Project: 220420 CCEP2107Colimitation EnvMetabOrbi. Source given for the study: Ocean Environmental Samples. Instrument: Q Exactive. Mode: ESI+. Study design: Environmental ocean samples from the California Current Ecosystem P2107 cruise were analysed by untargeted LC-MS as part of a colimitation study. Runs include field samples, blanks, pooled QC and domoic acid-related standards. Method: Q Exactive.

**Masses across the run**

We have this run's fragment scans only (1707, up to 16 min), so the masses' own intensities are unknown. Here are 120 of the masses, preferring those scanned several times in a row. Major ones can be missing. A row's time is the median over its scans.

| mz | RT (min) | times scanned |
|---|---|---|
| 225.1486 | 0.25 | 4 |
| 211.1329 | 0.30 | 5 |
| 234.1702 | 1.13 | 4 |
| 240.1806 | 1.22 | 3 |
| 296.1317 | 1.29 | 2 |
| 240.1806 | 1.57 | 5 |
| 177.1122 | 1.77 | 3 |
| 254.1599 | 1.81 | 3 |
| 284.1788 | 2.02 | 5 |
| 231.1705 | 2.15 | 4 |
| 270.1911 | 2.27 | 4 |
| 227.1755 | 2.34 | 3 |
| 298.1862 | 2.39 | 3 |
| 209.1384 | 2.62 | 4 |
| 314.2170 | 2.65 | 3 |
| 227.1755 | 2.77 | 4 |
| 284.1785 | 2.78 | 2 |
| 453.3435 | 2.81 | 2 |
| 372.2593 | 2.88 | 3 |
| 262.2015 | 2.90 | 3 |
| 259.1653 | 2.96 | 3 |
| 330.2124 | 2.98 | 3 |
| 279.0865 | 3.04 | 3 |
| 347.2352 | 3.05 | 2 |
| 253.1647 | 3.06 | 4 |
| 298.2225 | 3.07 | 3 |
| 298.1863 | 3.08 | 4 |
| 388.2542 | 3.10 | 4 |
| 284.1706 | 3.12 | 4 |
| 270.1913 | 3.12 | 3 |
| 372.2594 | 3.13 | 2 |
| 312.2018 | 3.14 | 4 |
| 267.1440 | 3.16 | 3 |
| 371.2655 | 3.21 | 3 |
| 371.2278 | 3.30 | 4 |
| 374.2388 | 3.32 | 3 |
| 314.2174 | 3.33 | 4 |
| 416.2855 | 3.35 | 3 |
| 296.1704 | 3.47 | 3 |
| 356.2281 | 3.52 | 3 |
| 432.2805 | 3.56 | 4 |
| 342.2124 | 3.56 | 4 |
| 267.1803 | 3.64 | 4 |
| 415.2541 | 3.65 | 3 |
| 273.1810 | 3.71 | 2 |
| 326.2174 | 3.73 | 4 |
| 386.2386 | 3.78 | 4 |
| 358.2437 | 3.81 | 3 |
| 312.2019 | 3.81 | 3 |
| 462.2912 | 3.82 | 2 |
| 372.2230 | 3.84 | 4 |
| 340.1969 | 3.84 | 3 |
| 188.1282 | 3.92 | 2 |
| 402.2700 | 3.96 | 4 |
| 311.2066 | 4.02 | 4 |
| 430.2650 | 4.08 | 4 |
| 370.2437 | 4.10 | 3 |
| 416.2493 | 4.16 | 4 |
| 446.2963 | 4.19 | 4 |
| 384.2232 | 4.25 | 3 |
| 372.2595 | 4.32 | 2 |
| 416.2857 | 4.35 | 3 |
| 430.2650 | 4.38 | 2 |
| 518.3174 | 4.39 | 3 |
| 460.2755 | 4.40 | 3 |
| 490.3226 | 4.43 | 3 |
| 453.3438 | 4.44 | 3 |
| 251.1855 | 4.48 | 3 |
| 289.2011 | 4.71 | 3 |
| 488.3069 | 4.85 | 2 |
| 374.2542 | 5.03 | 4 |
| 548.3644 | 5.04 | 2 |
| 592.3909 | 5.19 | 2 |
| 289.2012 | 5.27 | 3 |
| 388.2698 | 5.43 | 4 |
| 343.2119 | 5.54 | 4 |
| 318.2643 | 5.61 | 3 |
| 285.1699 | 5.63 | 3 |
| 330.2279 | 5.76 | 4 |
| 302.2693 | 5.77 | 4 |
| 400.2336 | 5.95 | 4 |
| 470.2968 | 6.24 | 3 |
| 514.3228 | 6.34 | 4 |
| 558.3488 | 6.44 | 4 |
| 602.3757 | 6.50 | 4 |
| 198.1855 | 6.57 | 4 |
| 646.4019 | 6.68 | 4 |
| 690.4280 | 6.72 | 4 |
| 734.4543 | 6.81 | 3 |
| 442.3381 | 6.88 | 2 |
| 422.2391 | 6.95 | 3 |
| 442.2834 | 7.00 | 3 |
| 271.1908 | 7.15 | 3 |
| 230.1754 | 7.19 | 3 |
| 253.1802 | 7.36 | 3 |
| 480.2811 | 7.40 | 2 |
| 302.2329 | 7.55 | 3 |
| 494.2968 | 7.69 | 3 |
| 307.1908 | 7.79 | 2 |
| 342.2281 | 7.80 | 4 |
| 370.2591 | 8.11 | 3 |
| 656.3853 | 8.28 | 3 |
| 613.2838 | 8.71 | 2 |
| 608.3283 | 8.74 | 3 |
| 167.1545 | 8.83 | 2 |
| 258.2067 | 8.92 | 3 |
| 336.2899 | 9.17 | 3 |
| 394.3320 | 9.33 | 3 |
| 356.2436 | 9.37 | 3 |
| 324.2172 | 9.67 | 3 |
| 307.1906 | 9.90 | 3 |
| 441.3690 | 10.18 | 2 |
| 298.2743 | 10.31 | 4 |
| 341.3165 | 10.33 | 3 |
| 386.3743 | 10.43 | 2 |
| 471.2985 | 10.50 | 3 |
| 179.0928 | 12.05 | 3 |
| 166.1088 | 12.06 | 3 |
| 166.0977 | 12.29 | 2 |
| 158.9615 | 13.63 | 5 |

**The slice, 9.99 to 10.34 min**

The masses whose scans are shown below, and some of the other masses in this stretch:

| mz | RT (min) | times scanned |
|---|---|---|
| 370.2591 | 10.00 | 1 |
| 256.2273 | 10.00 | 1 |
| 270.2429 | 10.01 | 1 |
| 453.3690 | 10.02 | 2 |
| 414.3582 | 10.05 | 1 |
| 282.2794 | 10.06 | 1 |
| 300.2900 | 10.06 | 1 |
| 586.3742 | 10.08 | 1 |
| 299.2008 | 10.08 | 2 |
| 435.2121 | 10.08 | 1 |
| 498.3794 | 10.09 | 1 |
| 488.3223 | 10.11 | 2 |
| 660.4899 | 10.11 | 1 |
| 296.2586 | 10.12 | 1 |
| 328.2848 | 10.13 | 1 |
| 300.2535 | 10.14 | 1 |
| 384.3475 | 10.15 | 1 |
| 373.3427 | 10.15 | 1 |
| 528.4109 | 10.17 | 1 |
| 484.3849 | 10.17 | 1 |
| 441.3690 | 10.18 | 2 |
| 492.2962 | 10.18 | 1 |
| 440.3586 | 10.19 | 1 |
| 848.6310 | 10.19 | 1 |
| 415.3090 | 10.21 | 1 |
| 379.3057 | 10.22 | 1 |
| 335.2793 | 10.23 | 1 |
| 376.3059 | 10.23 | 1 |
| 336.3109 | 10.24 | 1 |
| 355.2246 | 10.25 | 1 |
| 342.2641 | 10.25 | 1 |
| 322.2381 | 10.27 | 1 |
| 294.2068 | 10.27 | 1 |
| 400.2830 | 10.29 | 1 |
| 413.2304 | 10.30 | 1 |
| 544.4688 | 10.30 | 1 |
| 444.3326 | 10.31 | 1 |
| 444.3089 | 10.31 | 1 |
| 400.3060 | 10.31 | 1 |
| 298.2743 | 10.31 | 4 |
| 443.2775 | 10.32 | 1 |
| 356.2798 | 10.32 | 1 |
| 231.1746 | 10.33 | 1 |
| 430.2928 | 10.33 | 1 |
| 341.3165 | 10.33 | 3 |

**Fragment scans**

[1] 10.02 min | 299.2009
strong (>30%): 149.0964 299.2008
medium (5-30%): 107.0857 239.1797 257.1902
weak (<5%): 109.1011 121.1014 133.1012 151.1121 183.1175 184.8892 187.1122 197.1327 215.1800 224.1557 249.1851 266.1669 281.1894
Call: Composition C20H27O2+; not identified further. Confidence 1.00.
Fragment ions: 299.2008 C20H27O2+ precursor | 281.1894 C20H25O+ (H2O lost) | 257.1902 C18H25O+ (C2H2O lost) | 239.1797 C18H23+ (C2H4O2 lost) | 149.0964 C10H13O+ | 107.0857 C8H11+

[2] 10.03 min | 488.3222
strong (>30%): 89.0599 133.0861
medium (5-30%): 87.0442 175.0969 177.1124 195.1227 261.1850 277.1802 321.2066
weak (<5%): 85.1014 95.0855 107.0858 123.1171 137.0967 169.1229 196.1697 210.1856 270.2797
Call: Ion formula probably C25H46NO8+. Confidence 0.64.
Fragment ions: 261.1850 C17H25O2+ | 195.1227 C8H19O5+ | 177.1124 C8H17O4+ | 175.0969 C8H15O4+ | 89.0599 C4H9O2+ | 87.0442 C4H7O2+

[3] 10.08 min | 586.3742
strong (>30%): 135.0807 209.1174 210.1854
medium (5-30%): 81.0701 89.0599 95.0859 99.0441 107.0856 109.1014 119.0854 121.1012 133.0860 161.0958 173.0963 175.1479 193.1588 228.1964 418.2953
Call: Ion C34H52NO7+, likely [M+H]+ of C34H51NO7; structure open. Confidence 0.83.
Fragment ions: 418.2953 C25H40NO4+ | 228.1964 C13H26NO2+ | 210.1854 C13H24NO+ | 209.1174 C12H17O3+ | 193.1588 C13H21O+ | 175.1479 C13H19+ | 173.0963 C12H13O+ | 161.0958 C11H13O+ | 135.0807 C9H11O+ | 121.1012 C9H13+ | 119.0854 C9H11+ | 109.1014 C8H13+ | 107.0856 C8H11+ | 99.0441 C5H7O2+ | 95.0859 C7H11+ | 81.0701 C6H9+

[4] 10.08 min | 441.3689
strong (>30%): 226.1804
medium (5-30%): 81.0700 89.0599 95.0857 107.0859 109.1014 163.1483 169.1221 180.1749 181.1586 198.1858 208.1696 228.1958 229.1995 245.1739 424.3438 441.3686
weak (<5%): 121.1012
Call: Ion formula probably C25H49N2O4+. This ion alone may not settle the call. Confidence 0.56.
Fragment ions: 441.3686 C25H49N2O4+ precursor | 424.3438 C25H46NO4+ (NH3 lost) | 228.1958 C13H26NO2+ | 226.1804 C13H24NO2+ | 208.1696 C13H22NO+ | 198.1858 C12H24NO+ | 181.1586 C12H21O+ | 180.1749 C12H22N+ | 169.1221 C10H17O2+ | 163.1483 C12H19+ | 121.1012 C9H13+ | 109.1014 C8H13+ | 107.0859 C8H11+ | 95.0857 C7H11+ | 81.0700 C6H9+

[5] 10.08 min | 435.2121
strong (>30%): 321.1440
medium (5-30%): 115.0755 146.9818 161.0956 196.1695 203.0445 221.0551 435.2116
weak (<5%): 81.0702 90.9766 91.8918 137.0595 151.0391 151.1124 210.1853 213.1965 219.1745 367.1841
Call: Ion C18H37NaO8P+, likely [M+Na]+ of C18H37O8P; structure open. Confidence 0.96. Likely class: Organic phosphoric acids and derivatives.
Fragment ions: 435.2116 C18H37NaO8P+ precursor | 321.1440 C12H27NaO6P+ | 221.0551 C6H15NaO5P+ | 203.0445 C6H13NaO4P+ | 161.0956 C11H13O+ | 146.9818 C2H5NaO4P+ | 115.0755 C6H11O2+
Candidates for C18H37O8P [M+Na]+, with the chance of each: bis(2-butoxyethyl) 2-(4-oxobutoxy)ethyl phosphate, CCCCOCCOP(=O)(OCCOCCCC)OCCOCCCC=O: 0.11 | CCCCOCCOP(=O)(OCCOCCCC)OCCOC(=O)CCC (in silico): 0.08 | CCCCOCCOP(=O)(OCCOCCCC)OCCOC(=O)C(C)C (in silico): 0.03 | other: 0.78

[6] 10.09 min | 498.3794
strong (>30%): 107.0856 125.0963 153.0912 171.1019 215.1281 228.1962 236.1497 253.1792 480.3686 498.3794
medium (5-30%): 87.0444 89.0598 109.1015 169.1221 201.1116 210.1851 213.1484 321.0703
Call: Lipid: LDGTS 18:2 (C28H51NO6, [M+H]+). The chain is known only by its carbons and double bonds.
Fragment ions: 498.3794 C28H52NO6+ precursor | 480.3686 C28H50NO5+ (H2O lost) | 253.1792 C15H25O3+ | 236.1497 C10H22NO5+ | 228.1962 C13H26NO2+ | 215.1281 C11H19O4+ | 213.1484 C12H21O3+ | 210.1851 C13H24NO+ | 201.1116 C10H17O4+ | 171.1019 C9H15O3+ | 169.1221 C10H17O2+ | 153.0912 C9H13O2+ | 125.0963 C8H13O+ | 109.1015 C8H13+ | 107.0856 C8H11+ | 87.0444 C4H7O2+

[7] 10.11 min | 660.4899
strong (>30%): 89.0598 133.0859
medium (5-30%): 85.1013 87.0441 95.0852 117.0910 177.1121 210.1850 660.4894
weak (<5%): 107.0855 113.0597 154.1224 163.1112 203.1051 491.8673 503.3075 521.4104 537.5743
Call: [M+NH4]+ of C32H66O12; a weak lead is CCCCCCCCCCOCCOCCOCCOCCOCCOCCOCCOCCOCCOCCOCCO or something close to it. Confidence 0.58. Likely class: Organooxygen compounds.
Fragment ions: 660.4894 C32H70NO12+ precursor | 210.1850 C13H24NO+ | 177.1121 C8H17O4+ | 117.0910 C6H13O2+ | 95.0852 C7H11+ | 89.0598 C4H9O2+ | 87.0441 C4H7O2+ | 85.1013 C6H13+

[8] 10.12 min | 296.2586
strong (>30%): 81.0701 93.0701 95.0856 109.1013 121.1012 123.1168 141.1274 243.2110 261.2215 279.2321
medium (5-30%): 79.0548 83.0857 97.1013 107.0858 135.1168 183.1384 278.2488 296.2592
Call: Composition C18H34NO2+; not identified further. Confidence 1.00.
Fragment ions: 296.2592 C18H34NO2+ precursor | 279.2321 C18H31O2+ (NH3 lost) | 278.2488 C18H32NO+ (H2O lost) | 261.2215 C18H29O+ (H2O + NH3 lost) | 243.2110 C18H27+ (2 H2O + NH3 lost) | 183.1384 C11H19O2+ | 141.1274 C9H17O+ | 135.1168 C10H15+ | 123.1168 C9H15+ | 121.1012 C9H13+ | 109.1013 C8H13+ | 107.0858 C8H11+ | 97.1013 C7H13+ | 95.0856 C7H11+ | 93.0701 C7H9+ | 83.0857 C6H11+ | 81.0701 C6H9+ | 79.0548 C6H7+

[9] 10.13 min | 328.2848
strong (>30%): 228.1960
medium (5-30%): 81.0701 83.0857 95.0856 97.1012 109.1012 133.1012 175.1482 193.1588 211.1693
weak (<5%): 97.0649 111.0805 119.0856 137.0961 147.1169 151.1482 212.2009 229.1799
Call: Composition C19H38NO3+; not identified further. A better scan would help confirm this. Confidence 0.98.
Fragment ions: 228.1960 C13H26NO2+ | 211.1693 C13H23O2+ | 175.1482 C13H19+ | 119.0856 C9H11+ | 109.1012 C8H13+ | 97.1012 C7H13+ | 95.0856 C7H11+ | 83.0857 C6H11+ | 81.0701 C6H9+

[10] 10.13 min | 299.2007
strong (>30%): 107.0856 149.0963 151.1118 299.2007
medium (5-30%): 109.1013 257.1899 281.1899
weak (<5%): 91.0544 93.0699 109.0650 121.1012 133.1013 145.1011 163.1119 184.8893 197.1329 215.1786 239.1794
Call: Composition C20H27O2+; not identified further. Confidence 1.00.
Fragment ions: 299.2007 C20H27O2+ precursor | 281.1899 C20H25O+ (H2O lost) | 257.1899 C18H25O+ (C2H2O lost) | 239.1794 C18H23+ (C2H4O2 lost) | 151.1118 C10H15O+ | 149.0963 C10H13O+ | 109.1013 C8H13+ | 107.0856 C8H11+

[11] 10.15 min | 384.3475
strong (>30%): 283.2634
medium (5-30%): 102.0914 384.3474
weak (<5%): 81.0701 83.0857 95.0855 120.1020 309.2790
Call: Ion formula probably C23H46NO3+. Confidence 0.85.
Fragment ions: 384.3474 C23H46NO3+ precursor | 309.2790 C20H37O2+ (C3H9NO lost) | 283.2634 C18H35O2+ | 102.0914 C5H12NO+
Candidates for C23H45NO3 [M+H]+, with the chance of each: 2-[2-hydroxyethyl(methyl)amino]ethyl (Z)-octadec-9-enoate, CCCCCCCCC=CCCCCCCCC(=O)OCCN(C)CCO: 0.10 | Serinolamide A, CCCCCCCCCCCCCC=CCCC(=O)N(C)C(CO)COC: 0.03 | other: 0.87

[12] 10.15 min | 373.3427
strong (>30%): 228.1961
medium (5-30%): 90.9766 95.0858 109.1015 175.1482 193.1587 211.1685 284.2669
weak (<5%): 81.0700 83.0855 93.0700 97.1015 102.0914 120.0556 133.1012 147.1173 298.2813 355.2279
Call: Tentative formulas, best first: C21H45N2O3+ 0.42. By mass alone: 109.1015 C8H13+, 95.0858 C7H11+.

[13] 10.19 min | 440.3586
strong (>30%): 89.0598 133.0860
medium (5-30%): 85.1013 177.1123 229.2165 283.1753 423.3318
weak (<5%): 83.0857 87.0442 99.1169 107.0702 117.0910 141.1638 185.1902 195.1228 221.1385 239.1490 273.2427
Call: Ion C22H50NO7+, likely [M+NH4]+ of C22H46O7; structure open. Confidence 1.00. Likely class: Organooxygen compounds.
Fragment ions: 423.3318 C22H47O7+ (NH3 lost) | 283.1753 C12H27O7+ | 229.2165 C14H29O2+ | 177.1123 C8H17O4+ | 89.0598 C4H9O2+ | 85.1013 C6H13+
Candidates for C22H46O7 [M+NH4]+, with the chance of each: CCCCCCCCCCOCCOCCOCCOCCOCCOCCO: 0.45 | CC(C)CCCCCCCOCCOCCOCCOCCOCCOCCO: 0.06 | other: 0.49

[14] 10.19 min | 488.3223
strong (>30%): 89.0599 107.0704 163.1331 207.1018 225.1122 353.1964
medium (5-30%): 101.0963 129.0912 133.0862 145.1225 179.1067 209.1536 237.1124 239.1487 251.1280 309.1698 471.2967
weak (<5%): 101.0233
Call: Ion formula probably C25H46NO8+. Confidence 0.58.
Fragment ions: 471.2967 C25H43O8+ (NH3 lost) | 251.1280 C14H19O4+ | 239.1487 C10H23O6+ | 237.1124 C13H17O4+ | 225.1122 C12H17O4+ | 209.1536 C13H21O2+ | 207.1018 C12H15O3+ | 179.1067 C11H15O2+ | 163.1331 C8H19O3+ | 145.1225 C8H17O2+ | 129.0912 C7H13O2+ | 107.0704 C4H11O3+ | 101.0963 C6H13O+ | 101.0233 C4H5O3+ | 89.0599 C4H9O2+

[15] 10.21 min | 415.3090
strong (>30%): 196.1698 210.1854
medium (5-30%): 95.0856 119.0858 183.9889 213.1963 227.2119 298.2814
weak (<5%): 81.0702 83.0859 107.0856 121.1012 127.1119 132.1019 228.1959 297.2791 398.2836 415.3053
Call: Tentative formulas, best first: C21H43N4O2S+ 0.10. By mass alone: 119.0858 C9H11+, 95.0856 C7H11+.

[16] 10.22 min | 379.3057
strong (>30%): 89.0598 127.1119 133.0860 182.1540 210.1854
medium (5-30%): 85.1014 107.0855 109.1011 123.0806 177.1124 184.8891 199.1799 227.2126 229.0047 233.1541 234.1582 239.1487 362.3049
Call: Ion formula probably C20H43O6+. Confidence 0.59.
Fragment ions: 239.1487 C10H23O6+ | 177.1124 C8H17O4+ | 127.1119 C8H15O+ | 123.0806 C8H11O+ | 109.1011 C8H13+ | 107.0855 C8H11+ | 89.0598 C4H9O2+ | 85.1014 C6H13+
Candidates for C20H42O6 [M+H]+, with the chance of each: 2-[2-[2-[2-(2-decoxyethoxy)ethoxy]ethoxy]ethoxy]ethanol, CCCCCCCCCCOCCOCCOCCOCCOCCO: 0.29 | other: 0.71

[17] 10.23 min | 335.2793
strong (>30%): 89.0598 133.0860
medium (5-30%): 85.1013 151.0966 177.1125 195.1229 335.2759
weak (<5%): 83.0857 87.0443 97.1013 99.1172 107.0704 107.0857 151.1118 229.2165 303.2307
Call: Ion C18H39O5+, likely [M+H]+ of C18H38O5; structure open. Confidence 0.99.
Fragment ions: 335.2759 C18H39O5+ precursor | 195.1229 C8H19O5+ | 151.0966 C6H15O4+ | 107.0704 C4H11O3+ | 85.1013 C6H13+

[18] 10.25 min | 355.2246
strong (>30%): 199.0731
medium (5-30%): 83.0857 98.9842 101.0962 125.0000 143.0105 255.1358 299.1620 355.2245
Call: Ion C16H36O6P+, likely [M+H]+ of C16H35O6P; structure open. Confidence 0.99.
Fragment ions: 355.2245 C16H36O6P+ precursor | 299.1620 C12H28O6P+ (C4H8 lost) | 255.1358 C10H24O5P+ | 199.0731 C6H16O5P+ | 143.0105 C2H8O5P+ | 125.0000 C2H6O4P+ | 101.0962 C6H13O+ | 98.9842 H4O4P+ | 83.0857 C6H11+
Candidates for C16H35O6P [M+H]+, with the chance of each: CCCCOCCOP(=O)(OCCCC)OCCOCCCC (in silico): 0.22 | other: 0.78

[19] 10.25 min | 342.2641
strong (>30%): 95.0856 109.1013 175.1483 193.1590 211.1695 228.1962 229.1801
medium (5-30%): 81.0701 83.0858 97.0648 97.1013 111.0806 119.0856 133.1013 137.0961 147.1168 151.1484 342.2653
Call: Ion formula probably C19H36NO4+. Confidence 0.60.
Fragment ions: 342.2653 C19H36NO4+ precursor | 229.1801 C13H25O3+ | 228.1962 C13H26NO2+ | 211.1695 C13H23O2+ | 193.1590 C13H21O+ | 175.1483 C13H19+ | 151.1484 C11H19+ | 147.1168 C11H15+ | 137.0961 C9H13O+ | 119.0856 C9H11+ | 111.0806 C7H11O+ | 109.1013 C8H13+ | 97.1013 C7H13+ | 97.0648 C6H9O+ | 95.0856 C7H11+ | 83.0858 C6H11+ | 81.0701 C6H9+

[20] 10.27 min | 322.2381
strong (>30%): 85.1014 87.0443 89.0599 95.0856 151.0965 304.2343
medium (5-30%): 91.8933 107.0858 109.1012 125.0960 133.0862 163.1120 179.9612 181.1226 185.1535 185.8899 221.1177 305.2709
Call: Ion C19H32NO3+, likely [M+NH4]+ of C19H28O3; structure open. Confidence 0.94.
Fragment ions: 221.1177 C13H17O3+ | 185.1535 C11H21O2+ | 181.1226 C11H17O2+ | 163.1120 C11H15O+ | 125.0960 C8H13O+ | 109.1012 C8H13+ | 107.0858 C8H11+ | 95.0856 C7H11+ | 87.0443 C4H7O2+ | 85.1014 C6H13+

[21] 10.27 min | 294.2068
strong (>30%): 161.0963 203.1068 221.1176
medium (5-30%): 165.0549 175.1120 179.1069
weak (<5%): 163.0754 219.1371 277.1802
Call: Composition C17H28NO3+; not identified further. Confidence 1.00. Likely class: Benzene and substituted derivatives.
Fragment ions: 221.1176 C13H17O3+ (C4H11N lost) | 179.1069 C11H15O2+ | 175.1120 C12H15O+ | 165.0549 C9H9O3+ | 161.0963 C11H13O+

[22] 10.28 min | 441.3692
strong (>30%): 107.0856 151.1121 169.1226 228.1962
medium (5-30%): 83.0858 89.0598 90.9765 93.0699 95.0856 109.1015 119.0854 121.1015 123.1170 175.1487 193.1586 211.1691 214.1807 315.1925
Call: Tentative formulas, best first: C25H49N2O4+ 0.83. If right, neutral C25H48N2O4, [M+H]+. If C25H49N2O4+: fragment formulas: 228.1962 C13H26NO2+, 214.1807 C12H24NO2+, 211.1691 C13H23O2+, 193.1586 C13H21O+, 175.1487 C13H19+, 169.1226 C10H17O2+, 151.1121 C10H15O+, 123.1170 C9H15+, 121.1015 C9H13+, 119.0854 C9H11+, 109.1015 C8H13+, 107.0856 C8H11+, 95.0856 C7H11+, 93.0699 C7H9+, 83.0858 C6H11+.

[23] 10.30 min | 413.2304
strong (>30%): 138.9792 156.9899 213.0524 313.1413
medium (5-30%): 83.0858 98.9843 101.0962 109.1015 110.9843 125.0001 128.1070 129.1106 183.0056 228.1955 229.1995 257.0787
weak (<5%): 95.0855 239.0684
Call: Ion C18H38O8P+, likely [M+H]+ of C18H37O8P; structure open. Confidence 0.94.
Fragment ions: 313.1413 C12H26O7P+ | 257.0787 C8H18O7P+ | 239.0684 C8H16O6P+ | 213.0524 C6H14O6P+ | 183.0056 C4H8O6P+ | 156.9899 C2H6O6P+ | 138.9792 C2H4O5P+ | 125.0001 C2H6O4P+ | 110.9843 CH4O4P+ | 109.1015 C8H13+ | 101.0962 C6H13O+ | 98.9843 H4O4P+ | 95.0855 C7H11+ | 83.0858 C6H11+
Candidates for C18H37O8P [M+H]+, with the chance of each: CCCCOCCOP(=O)(OCCOCCCC)OCC(=O)OCCCC (in silico): 0.17 | other: 0.83

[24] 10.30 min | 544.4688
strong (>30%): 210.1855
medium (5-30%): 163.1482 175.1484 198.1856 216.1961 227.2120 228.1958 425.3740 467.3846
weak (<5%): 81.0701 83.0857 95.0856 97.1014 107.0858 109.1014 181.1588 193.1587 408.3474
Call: Tentative formulas, best first: C30H62N3O5+ 0.29. By mass alone: 163.1482 C12H19+.

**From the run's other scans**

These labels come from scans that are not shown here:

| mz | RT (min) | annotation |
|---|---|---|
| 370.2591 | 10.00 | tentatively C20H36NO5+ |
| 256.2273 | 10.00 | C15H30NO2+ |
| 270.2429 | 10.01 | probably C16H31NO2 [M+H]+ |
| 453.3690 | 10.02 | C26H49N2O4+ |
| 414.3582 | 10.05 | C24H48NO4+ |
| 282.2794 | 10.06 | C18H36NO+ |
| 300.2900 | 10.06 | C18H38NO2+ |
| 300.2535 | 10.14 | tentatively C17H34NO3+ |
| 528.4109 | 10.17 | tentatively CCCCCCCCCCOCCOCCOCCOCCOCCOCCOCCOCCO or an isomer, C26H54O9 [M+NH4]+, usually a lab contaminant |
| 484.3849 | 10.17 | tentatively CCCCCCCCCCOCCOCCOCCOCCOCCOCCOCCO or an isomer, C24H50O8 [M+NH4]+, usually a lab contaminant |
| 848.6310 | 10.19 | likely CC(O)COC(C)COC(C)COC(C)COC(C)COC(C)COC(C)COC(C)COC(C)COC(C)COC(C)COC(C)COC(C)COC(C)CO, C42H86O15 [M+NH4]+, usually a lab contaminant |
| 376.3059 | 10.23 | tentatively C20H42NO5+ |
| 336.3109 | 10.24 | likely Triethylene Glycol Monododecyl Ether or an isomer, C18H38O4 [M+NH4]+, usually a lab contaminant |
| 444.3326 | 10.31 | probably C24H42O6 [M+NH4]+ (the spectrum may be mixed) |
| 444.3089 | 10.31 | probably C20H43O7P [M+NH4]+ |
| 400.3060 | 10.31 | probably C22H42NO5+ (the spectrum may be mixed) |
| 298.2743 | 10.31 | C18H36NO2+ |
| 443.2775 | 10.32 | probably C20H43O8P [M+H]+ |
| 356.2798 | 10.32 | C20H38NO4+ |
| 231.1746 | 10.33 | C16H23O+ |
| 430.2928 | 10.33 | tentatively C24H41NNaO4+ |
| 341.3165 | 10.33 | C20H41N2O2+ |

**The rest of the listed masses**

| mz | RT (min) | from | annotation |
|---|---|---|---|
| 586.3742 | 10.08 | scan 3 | probably C34H51NO7 [M+H]+ |
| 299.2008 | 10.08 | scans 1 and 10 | C20H27O2+ |
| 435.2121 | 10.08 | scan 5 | probably C18H37O8P [M+Na]+ |
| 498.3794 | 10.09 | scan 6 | LDGTS 18:2, C28H51NO6 [M+H]+ |
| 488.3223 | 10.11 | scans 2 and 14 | tentatively C25H46NO8+ |
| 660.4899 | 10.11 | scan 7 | tentatively CCCCCCCCCCOCCOCCOCCOCCOCCOCCOCCOCCOCCOCCOCCO or an isomer, C32H66O12 [M+NH4]+, usually a lab contaminant |
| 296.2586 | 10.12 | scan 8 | C18H34NO2+ |
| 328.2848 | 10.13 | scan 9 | probably C19H38NO3+ |
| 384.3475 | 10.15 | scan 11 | tentatively C23H46NO3+ |
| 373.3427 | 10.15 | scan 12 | not assigned |
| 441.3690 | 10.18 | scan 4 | tentatively C25H49N2O4+ |
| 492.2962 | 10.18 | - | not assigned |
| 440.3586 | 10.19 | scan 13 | probably C22H46O7 [M+NH4]+ |
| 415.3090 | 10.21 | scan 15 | not assigned |
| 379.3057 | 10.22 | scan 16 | tentatively C20H43O6+ |
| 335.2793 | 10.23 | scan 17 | probably C18H38O5 [M+H]+ |
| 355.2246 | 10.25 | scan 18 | probably C16H35O6P [M+H]+ |
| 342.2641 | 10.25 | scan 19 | tentatively C19H36NO4+ |
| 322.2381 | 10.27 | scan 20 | probably C19H28O3 [M+NH4]+ |
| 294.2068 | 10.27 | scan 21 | C17H28NO3+ |
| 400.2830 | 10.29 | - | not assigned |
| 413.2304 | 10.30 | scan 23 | probably C18H37O8P [M+H]+ |
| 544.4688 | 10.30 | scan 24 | not assigned |